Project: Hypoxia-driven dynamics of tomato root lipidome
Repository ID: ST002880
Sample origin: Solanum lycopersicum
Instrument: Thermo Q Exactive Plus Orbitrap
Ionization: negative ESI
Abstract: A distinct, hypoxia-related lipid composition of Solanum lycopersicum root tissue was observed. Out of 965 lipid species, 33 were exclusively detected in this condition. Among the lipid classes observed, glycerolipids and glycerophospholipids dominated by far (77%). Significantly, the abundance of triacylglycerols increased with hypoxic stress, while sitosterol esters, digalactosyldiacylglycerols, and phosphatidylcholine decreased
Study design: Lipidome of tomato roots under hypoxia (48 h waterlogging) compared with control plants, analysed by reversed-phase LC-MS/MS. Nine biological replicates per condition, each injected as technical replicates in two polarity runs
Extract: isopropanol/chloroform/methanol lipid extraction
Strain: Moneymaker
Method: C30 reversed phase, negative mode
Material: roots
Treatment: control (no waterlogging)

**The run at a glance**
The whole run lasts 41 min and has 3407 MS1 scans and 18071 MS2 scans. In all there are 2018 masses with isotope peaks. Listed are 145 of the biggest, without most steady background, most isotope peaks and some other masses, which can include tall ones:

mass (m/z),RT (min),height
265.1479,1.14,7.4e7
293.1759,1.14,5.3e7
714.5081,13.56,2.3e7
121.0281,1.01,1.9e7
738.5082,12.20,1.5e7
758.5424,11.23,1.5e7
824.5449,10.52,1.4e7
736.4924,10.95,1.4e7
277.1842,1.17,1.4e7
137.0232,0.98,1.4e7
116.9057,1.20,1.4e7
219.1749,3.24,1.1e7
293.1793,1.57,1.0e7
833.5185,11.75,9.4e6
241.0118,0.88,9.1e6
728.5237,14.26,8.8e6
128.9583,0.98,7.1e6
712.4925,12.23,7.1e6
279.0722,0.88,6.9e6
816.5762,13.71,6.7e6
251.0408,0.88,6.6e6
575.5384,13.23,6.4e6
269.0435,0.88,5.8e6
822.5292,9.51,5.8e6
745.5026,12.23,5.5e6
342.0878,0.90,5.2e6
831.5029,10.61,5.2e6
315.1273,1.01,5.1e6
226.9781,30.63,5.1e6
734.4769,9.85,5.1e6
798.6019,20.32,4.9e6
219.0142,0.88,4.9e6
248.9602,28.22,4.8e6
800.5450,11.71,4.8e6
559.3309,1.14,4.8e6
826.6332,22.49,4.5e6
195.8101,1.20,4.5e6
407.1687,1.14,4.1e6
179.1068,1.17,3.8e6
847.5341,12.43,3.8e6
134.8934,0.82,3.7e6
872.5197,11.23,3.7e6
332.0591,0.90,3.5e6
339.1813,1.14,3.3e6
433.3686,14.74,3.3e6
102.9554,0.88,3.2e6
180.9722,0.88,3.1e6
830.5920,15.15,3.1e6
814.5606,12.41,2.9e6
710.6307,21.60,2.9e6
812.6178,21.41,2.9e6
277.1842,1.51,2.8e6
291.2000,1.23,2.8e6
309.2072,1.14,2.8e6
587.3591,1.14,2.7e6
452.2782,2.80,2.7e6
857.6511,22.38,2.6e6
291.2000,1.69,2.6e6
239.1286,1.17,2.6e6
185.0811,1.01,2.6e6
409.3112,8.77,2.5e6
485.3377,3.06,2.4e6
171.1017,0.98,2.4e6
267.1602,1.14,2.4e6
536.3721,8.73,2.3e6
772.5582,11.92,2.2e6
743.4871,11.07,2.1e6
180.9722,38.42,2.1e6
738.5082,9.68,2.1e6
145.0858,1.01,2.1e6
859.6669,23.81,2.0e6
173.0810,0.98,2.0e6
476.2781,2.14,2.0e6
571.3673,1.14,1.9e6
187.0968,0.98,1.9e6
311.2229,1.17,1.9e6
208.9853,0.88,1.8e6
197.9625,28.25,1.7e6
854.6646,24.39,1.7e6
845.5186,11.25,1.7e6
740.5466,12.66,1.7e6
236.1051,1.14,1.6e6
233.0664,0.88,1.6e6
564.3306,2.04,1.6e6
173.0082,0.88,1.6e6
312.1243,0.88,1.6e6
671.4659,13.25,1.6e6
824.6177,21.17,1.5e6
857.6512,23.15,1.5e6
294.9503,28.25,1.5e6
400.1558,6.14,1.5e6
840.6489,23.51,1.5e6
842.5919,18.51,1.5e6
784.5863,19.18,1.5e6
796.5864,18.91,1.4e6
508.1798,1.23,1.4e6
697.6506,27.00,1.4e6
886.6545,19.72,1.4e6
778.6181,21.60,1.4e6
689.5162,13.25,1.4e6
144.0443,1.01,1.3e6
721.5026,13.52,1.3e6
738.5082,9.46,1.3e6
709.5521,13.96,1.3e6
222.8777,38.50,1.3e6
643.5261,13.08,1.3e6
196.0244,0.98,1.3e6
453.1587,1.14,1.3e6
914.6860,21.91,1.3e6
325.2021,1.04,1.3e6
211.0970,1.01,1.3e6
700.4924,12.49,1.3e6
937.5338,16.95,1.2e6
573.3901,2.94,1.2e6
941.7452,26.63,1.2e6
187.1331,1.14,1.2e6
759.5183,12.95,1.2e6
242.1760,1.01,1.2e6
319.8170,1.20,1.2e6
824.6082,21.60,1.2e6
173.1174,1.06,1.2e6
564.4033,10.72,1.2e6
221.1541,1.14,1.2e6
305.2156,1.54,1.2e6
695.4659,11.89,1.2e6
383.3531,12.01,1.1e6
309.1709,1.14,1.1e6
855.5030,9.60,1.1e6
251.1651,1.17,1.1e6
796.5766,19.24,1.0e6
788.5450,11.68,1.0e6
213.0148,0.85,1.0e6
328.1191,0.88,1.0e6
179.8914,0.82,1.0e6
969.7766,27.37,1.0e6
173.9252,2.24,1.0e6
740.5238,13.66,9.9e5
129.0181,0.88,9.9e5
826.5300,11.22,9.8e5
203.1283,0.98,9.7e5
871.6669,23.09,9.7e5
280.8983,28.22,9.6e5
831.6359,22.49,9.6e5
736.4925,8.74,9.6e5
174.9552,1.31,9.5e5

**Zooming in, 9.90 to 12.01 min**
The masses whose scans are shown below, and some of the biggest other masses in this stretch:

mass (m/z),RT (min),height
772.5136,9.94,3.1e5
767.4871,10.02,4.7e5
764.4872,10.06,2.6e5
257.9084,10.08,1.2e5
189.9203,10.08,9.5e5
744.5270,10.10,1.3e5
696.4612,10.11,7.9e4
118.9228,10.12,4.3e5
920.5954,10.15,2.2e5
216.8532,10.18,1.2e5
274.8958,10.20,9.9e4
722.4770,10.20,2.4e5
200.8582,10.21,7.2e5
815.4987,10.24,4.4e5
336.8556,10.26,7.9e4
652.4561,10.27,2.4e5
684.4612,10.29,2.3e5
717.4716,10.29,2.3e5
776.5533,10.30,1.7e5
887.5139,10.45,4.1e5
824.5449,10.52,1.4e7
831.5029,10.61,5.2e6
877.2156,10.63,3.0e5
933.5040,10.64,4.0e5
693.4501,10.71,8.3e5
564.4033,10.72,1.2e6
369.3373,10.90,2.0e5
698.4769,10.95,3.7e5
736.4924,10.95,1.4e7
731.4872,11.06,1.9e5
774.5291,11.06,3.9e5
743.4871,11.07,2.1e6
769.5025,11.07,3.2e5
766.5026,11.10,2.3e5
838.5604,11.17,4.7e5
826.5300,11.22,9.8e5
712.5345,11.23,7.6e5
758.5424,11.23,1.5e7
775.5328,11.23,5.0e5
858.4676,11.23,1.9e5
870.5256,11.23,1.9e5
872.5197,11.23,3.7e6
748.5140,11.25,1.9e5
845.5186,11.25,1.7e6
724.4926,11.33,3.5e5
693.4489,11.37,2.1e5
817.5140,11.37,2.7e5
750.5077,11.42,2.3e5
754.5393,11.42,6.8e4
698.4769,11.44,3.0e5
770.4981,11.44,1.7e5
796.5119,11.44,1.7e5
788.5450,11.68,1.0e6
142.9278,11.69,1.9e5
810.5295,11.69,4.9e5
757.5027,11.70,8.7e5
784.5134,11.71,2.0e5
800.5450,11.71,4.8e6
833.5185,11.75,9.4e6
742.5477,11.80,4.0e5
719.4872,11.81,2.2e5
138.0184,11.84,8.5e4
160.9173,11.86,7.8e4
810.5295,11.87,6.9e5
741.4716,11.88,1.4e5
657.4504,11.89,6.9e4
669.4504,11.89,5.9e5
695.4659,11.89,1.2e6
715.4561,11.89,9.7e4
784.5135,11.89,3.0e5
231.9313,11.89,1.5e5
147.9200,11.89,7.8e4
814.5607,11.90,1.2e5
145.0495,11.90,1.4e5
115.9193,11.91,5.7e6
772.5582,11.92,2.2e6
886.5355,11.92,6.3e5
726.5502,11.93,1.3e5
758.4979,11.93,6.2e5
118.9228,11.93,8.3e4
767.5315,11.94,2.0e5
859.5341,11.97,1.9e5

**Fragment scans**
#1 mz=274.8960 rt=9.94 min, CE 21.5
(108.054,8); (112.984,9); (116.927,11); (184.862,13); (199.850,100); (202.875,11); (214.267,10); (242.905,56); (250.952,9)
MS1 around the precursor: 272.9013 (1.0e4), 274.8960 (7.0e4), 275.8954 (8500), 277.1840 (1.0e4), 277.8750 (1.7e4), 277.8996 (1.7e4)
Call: Likely inorganic or metal-containing ion.

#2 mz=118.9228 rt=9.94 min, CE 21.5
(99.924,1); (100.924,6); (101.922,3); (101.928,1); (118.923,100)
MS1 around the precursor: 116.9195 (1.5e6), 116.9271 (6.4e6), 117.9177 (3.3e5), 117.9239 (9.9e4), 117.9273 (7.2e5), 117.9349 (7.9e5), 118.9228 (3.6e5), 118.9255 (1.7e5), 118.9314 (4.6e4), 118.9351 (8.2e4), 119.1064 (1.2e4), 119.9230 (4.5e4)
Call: Likely inorganic or metal-containing ion.

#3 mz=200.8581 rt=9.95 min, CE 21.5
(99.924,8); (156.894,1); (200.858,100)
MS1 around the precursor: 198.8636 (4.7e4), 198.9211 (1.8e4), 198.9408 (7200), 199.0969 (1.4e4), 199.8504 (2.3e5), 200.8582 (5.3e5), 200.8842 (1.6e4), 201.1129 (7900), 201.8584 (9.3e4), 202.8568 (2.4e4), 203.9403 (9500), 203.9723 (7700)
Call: Likely inorganic or metal-containing ion. A better scan would help confirm this.

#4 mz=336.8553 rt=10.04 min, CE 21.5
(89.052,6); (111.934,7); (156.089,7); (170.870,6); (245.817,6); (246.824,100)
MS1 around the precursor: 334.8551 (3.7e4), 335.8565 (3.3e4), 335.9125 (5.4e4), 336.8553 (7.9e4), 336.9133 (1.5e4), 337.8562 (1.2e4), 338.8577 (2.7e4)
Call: Likely inorganic or metal-containing ion.

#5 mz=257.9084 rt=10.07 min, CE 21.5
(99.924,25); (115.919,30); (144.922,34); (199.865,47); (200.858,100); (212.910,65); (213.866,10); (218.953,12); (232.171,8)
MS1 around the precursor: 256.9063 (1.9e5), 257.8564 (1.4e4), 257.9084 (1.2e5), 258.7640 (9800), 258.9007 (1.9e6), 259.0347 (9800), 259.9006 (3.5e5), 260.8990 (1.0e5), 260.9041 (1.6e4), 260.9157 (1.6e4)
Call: Likely inorganic or metal-containing ion.

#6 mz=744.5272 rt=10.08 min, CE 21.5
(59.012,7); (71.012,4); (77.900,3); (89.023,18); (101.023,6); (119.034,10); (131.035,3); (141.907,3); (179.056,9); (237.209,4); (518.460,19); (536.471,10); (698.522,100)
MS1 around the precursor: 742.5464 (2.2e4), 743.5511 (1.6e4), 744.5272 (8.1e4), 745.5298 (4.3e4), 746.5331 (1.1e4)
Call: Ion formula C40H74NO11-; adduct and structure open. Class: Sphingolipids.
Peak assignments: 179.056: C6H11O6-; 698.522: C39H72NO9- (CH2O2 lost)

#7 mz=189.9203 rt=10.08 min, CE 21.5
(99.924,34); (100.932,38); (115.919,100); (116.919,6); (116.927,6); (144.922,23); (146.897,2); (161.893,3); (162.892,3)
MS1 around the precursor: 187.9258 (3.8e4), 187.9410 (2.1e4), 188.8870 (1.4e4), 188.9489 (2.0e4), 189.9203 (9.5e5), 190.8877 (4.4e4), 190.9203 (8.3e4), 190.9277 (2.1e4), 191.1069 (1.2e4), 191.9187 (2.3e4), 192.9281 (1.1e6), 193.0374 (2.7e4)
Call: Likely inorganic or metal-containing ion.

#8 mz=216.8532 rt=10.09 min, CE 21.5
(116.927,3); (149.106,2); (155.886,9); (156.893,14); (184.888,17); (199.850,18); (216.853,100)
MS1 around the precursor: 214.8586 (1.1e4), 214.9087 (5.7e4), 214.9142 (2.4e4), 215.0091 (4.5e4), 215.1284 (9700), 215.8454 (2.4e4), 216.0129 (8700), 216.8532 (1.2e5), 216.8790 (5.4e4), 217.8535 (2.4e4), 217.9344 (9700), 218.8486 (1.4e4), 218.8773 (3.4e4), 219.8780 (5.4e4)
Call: Likely inorganic or metal-containing ion.

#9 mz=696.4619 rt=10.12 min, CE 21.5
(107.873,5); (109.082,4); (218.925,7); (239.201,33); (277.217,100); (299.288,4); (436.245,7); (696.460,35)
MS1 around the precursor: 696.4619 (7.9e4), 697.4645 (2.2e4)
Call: Tentative composition C38H67NO8P-.
Peak assignments: 239.201: C15H27O2-; 277.217: C18H29O2-; 696.460: precursor

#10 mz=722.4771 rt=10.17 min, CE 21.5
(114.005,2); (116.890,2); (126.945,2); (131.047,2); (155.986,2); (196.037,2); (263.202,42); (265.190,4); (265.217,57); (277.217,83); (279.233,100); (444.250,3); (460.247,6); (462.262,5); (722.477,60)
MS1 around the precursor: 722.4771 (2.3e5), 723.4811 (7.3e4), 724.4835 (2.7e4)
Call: phosphatidylethanolamine; PE 35:5; C40H70NO8P; [M-H]-. Only the total of carbons and double bonds is known.
Peak assignments: 263.202: C17H27O2-; 265.217: C17H29O2-; 277.217: C18H29O2-; 279.233: C18H31O2-; 460.247: C22H39NO7P-; 462.262: C22H41NO7P-; 722.477: precursor

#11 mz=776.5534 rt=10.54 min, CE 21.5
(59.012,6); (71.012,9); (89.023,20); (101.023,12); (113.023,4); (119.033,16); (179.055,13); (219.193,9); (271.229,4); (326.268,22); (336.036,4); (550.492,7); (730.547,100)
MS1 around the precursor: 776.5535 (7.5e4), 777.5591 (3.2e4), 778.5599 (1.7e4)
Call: Ion formula C41H78NO12-; adduct and structure open.
Peak assignments: 179.055: C6H11O6-; 730.547: C40H76NO10- (CH2O2 lost)

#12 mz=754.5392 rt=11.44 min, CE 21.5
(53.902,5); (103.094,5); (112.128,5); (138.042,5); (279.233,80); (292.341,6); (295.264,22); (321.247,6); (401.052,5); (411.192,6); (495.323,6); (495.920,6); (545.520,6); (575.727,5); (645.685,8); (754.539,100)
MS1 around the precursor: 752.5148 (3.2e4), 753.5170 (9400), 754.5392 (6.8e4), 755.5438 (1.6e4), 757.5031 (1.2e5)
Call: Tentative composition C42H77NO8P-.
Peak assignments: 279.233: C18H31O2-; 295.264: C19H35O2-; 495.323: C28H48O5P-; 754.539: precursor

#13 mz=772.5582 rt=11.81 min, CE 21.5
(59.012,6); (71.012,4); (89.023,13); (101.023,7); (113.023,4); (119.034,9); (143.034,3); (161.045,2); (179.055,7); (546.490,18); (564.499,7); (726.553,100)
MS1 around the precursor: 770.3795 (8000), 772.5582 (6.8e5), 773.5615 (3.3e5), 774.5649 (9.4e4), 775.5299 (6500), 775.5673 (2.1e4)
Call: Ion formula C42H78NO11-; adduct and structure open. Class: Sphingolipids.
Peak assignments: 179.055: C6H11O6-; 546.490: C35H64NO3-; 564.499: C35H66NO4-; 726.553: C41H76NO9- (CH2O2 lost)

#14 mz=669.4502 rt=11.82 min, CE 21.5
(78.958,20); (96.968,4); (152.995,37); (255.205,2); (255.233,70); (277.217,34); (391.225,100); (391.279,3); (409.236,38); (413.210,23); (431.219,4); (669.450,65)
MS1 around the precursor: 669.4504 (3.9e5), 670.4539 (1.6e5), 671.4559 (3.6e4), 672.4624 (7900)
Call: phosphatidic acid; PA 16:0_18:3; C37H67O8P; [M-H]-. Double-bond positions are not determined.
Peak assignments: 255.233: C16H31O2-; 277.217: C18H29O2-; 391.225: C19H36O6P-; 409.236: C19H38O7P-; 413.210: C21H34O6P-; 669.450: precursor

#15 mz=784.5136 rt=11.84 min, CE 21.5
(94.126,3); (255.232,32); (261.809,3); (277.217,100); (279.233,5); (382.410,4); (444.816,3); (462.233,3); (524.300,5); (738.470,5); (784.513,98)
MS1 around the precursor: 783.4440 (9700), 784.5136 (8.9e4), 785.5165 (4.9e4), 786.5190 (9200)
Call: Tentative composition C42H75NO10P-.
Peak assignments: 255.232: C16H31O2-; 277.217: C18H29O2-; 279.233: C18H31O2-; 524.300: C24H47NO9P-; 738.470: C40H69NO9P- (C2H6O lost); 784.513: precursor

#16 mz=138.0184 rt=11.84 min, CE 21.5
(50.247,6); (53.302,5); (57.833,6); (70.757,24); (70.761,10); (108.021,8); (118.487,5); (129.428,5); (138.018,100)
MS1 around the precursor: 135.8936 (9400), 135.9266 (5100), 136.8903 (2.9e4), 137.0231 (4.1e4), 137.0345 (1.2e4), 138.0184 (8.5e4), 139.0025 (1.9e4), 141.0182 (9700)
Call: Likely inorganic or metal-containing ion. A better scan would help confirm this.

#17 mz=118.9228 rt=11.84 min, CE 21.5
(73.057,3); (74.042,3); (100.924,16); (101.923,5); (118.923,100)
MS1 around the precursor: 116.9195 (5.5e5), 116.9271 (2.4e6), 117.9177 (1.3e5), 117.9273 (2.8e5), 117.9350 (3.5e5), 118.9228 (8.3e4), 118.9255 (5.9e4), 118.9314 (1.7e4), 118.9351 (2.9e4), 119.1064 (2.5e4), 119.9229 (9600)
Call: Likely inorganic or metal-containing ion. The spectrum may be mixed.

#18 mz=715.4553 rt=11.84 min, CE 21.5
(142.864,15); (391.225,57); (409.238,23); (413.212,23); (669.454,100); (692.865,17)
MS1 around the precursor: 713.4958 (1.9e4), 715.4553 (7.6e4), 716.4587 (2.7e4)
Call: Appears at about the same time as scan 14, and together they fit one molecule, C37H67O8P, as [M-H]- there and [M+HCOO]- here. That would make the ion C38H68O10P-.

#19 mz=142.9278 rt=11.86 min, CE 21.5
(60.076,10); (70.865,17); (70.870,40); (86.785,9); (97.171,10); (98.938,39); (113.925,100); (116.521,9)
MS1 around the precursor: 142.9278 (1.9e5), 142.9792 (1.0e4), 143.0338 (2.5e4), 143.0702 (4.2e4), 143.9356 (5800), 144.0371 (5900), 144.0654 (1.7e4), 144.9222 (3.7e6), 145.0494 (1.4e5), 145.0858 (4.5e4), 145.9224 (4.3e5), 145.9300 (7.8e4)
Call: Likely inorganic or metal-containing ion. A better scan would help confirm this.

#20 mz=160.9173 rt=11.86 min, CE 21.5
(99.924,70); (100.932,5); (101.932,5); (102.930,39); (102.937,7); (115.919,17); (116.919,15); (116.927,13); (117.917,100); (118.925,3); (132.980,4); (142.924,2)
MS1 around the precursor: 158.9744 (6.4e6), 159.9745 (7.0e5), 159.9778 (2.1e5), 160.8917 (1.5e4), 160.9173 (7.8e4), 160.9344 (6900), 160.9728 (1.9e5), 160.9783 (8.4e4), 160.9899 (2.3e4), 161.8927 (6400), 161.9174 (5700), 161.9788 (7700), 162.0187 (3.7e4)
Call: Likely inorganic or metal-containing ion. The spectrum may be mixed.

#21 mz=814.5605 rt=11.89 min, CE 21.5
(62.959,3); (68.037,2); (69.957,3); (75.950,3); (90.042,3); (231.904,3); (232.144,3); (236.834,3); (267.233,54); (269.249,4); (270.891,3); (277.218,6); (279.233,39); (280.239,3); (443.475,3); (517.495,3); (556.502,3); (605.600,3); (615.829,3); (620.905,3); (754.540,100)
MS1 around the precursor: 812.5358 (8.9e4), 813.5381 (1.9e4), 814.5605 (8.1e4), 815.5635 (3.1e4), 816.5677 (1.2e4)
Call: The fragments point to phosphatidylcholine: PC 17:1_18:2, C43H80NO8P, [M+HCOO]-.
Peak assignments: 267.233: C17H31O2-; 269.249: C17H33O2-; 277.218: C18H29O2-; 279.233: C18H31O2-; 754.540: C42H77NO8P- (C2H4O2 lost)

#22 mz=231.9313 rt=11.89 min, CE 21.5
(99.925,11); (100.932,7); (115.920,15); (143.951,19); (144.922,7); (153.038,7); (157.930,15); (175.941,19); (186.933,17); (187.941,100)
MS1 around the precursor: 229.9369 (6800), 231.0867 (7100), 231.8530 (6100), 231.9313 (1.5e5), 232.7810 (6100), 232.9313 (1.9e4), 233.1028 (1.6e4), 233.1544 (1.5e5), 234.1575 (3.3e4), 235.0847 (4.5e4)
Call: Likely inorganic or metal-containing ion.

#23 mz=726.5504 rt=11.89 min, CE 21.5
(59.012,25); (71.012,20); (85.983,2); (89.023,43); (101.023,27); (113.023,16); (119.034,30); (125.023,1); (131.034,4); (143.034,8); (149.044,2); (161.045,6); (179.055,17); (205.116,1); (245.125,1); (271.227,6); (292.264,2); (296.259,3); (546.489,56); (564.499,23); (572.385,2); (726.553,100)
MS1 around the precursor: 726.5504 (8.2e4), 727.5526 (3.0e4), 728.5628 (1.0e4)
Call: Comes out with scan 13, whose fragments include this mass, so it may be a piece broken off in the ion source. Going by this scan only: Tentative composition C41H76NO9-.

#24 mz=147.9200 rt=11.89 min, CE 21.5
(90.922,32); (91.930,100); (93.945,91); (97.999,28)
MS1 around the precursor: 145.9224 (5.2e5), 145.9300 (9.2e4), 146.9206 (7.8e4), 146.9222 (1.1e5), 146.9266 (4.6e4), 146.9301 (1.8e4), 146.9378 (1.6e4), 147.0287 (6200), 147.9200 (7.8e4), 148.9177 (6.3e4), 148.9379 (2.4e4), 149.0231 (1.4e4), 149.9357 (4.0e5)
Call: Likely inorganic or metal-containing ion.

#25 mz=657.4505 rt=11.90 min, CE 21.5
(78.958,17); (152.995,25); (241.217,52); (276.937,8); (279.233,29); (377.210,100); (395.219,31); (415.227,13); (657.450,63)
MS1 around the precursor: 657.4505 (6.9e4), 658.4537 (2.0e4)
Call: [M-H]- of PA 15:0_18:2, C36H67O8P (rule-based lipid annotation).
Peak assignments: 241.217: C15H29O2-; 279.233: C18H31O2-; 377.210: C18H34O6P-; 395.219: C18H36O7P-; 657.450: precursor

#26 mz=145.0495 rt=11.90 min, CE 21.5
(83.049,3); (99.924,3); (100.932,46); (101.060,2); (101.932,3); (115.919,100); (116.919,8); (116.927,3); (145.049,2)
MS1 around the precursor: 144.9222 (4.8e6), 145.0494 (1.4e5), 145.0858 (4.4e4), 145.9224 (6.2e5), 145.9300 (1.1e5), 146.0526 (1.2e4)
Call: Likely inorganic or metal-containing ion. The spectrum may be mixed.

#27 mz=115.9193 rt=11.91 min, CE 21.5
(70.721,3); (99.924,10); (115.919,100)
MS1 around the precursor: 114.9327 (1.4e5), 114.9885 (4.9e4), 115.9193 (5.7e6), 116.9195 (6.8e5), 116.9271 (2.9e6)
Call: Likely inorganic or metal-containing ion. A better scan would help confirm this.

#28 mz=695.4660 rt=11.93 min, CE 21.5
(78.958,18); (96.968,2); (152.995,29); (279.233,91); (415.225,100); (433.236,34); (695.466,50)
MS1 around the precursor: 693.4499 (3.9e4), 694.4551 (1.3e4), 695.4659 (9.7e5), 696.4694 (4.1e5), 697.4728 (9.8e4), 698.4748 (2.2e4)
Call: Lipid: PA 18:2_18:2 (C39H69O8P, [M-H]-).
Peak assignments: 279.233: C18H31O2-; 415.225: C21H36O6P-; 433.236: C21H38O7P-; 695.466: precursor

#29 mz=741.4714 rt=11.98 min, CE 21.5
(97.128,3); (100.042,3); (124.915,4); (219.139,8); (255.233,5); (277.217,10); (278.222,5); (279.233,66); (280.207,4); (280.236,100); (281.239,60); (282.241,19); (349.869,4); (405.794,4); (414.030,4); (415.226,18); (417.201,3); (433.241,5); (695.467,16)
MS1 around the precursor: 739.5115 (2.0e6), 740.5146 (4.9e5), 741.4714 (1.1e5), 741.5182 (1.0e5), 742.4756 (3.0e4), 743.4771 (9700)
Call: Elutes with scan 28, and the two masses fit one molecule, C39H69O8P, as [M-H]- there and [M+HCOO]- here. That would make the ion C40H70O10P-.
Peak assignments: 219.139: C14H19O2-; 255.233: C16H31O2-; 277.217: C18H29O2-; 279.233: C18H31O2-; 415.226: C21H36O6P-; 695.467: C39H68O8P- (CH2O2 lost)

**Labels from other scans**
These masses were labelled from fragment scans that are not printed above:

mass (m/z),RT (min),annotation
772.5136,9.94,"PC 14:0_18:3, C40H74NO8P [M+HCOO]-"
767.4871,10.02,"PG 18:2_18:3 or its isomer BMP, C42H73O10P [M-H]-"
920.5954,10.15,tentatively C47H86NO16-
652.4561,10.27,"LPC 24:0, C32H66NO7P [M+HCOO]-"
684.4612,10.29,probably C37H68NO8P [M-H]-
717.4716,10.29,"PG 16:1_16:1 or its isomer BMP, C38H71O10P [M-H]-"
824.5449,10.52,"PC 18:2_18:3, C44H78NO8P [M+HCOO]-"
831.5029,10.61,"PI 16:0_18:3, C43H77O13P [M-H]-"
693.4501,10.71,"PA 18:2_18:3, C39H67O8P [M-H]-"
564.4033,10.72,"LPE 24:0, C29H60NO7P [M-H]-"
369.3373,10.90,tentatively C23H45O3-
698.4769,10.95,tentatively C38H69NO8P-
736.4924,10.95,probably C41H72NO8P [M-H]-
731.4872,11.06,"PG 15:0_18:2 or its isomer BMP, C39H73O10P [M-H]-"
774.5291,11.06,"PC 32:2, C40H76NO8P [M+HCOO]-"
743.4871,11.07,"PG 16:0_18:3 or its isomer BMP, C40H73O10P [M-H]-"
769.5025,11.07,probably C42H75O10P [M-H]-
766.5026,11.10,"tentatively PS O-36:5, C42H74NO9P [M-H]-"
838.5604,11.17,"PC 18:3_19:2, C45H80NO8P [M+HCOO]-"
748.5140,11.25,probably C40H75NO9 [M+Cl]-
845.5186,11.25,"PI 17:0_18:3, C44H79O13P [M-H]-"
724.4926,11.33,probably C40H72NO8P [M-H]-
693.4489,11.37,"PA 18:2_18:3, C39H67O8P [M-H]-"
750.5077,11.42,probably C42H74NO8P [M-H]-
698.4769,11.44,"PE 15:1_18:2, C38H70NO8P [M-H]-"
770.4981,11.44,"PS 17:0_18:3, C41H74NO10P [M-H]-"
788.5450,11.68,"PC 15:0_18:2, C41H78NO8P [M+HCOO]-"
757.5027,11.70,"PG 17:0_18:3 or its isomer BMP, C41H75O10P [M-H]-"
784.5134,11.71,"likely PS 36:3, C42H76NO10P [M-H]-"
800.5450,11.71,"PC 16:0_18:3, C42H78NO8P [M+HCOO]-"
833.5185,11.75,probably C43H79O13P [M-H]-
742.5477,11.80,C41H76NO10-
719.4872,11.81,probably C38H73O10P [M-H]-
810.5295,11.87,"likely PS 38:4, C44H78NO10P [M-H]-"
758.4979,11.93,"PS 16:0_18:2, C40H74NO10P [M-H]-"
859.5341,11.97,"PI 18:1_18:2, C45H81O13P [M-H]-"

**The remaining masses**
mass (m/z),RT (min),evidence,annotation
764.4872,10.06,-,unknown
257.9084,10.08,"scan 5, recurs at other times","probably an inorganic or metal-containing ion (perhaps background, or a peak's tail)"
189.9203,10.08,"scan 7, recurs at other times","probably an inorganic or metal-containing ion (perhaps background, or a peak's tail)"
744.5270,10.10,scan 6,C40H74NO11-
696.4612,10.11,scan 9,tentatively C38H67NO8P-
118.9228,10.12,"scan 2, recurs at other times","probably an inorganic or metal-containing ion (perhaps background, or a peak's tail)"
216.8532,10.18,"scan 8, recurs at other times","probably an inorganic or metal-containing ion (perhaps background, or a peak's tail)"
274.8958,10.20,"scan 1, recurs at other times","probably an inorganic or metal-containing ion (perhaps background, or a peak's tail)"
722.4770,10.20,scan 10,"PE 35:5, C40H70NO8P [M-H]-"
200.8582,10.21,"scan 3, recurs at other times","probably an inorganic or metal-containing ion (perhaps background, or a peak's tail)"
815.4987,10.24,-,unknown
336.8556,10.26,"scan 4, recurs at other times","probably an inorganic or metal-containing ion (perhaps background, or a peak's tail)"
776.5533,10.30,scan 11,C41H78NO12-
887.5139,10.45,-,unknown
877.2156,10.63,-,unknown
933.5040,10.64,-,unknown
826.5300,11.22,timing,probably [M+CF3COO]- of the molecule that gives 748.5140 (C40H75NO9)
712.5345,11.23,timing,probably [M-H]- of the molecule that gives 748.5140 (C40H75NO9)
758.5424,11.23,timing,probably [M+HCOO]- of the molecule that gives 748.5140 (C40H75NO9)
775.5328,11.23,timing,probably [M+NO3]- of the molecule that gives 748.5140 (C40H75NO9)
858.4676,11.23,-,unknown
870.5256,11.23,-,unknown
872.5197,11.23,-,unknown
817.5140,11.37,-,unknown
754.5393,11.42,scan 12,tentatively C42H77NO8P-
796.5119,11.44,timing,probably [M+HCOO]- of the molecule that gives 750.5077 (C42H74NO8P)
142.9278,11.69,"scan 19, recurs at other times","probably an inorganic or metal-containing ion (perhaps background, or a peak's tail)"
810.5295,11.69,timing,probably [M-H+HCOONa]- of the molecule that gives 788.5450 (PC 15:0_18:2)
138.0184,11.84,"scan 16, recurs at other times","probably an inorganic or metal-containing ion (perhaps background, or a peak's tail)"
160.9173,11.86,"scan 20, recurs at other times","probably an inorganic or metal-containing ion (perhaps background, or a peak's tail)"
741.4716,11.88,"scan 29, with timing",probably [M+HCOO]- of the molecule that gives 695.4659 (PA 18:2_18:2)
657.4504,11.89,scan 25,"PA 15:0_18:2, C36H67O8P [M-H]-"
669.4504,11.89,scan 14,"PA 16:0_18:3, C37H67O8P [M-H]-"
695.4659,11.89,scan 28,"PA 18:2_18:2, C39H69O8P [M-H]-"
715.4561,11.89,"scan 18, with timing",probably [M+HCOO]- of the molecule that gives 669.4504 (PA 16:0_18:3)
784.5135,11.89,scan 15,tentatively C42H75NO10P-
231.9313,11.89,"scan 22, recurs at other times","probably an inorganic or metal-containing ion (perhaps background, or a peak's tail)"
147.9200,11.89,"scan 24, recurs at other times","probably an inorganic or metal-containing ion (perhaps background, or a peak's tail)"
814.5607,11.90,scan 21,"PC 17:1_18:2, C43H80NO8P [M+HCOO]-"
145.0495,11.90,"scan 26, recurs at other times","probably an inorganic or metal-containing ion (perhaps background, or a peak's tail)"
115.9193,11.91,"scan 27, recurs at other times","probably an inorganic or metal-containing ion (perhaps background, or a peak's tail)"
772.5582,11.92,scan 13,C42H78NO11-
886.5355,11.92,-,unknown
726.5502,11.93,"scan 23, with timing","C41H76NO9-, probably an in-source fragment of the molecule that gives 772.5582 (C42H78NO11-)"
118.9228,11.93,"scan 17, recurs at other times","probably an inorganic or metal-containing ion (perhaps background, or a peak's tail)"
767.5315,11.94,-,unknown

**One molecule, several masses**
- At 11.25 min, 5 masses probably come from one molecule, C40H75NO9: 748.5140 [M+Cl]-, 712.5345 [M-H]-, 758.5424 [M+HCOO]-, 775.5328 [M+NO3]- and 826.5300 [M+CF3COO]-.
- At 11.42 min, 2 masses probably come from one molecule, C42H74NO8P: 750.5077 [M-H]- and 796.5119 [M+HCOO]-.
- At 11.68 min, 2 masses probably come from one molecule, PC 15:0_18:2 (C41H78NO8P): 788.5450 [M+HCOO]- and 810.5295 [M-H+HCOONa]-.
- At 11.89 min, 2 masses probably come from one molecule, PA 18:2_18:2 (C39H69O8P): 695.4659 [M-H]- and 741.4716 [M+HCOO]-.
- At 11.89 min, 2 masses probably come from one molecule, PA 16:0_18:3 (C37H67O8P): 669.4504 [M-H]- and 715.4561 [M+HCOO]-.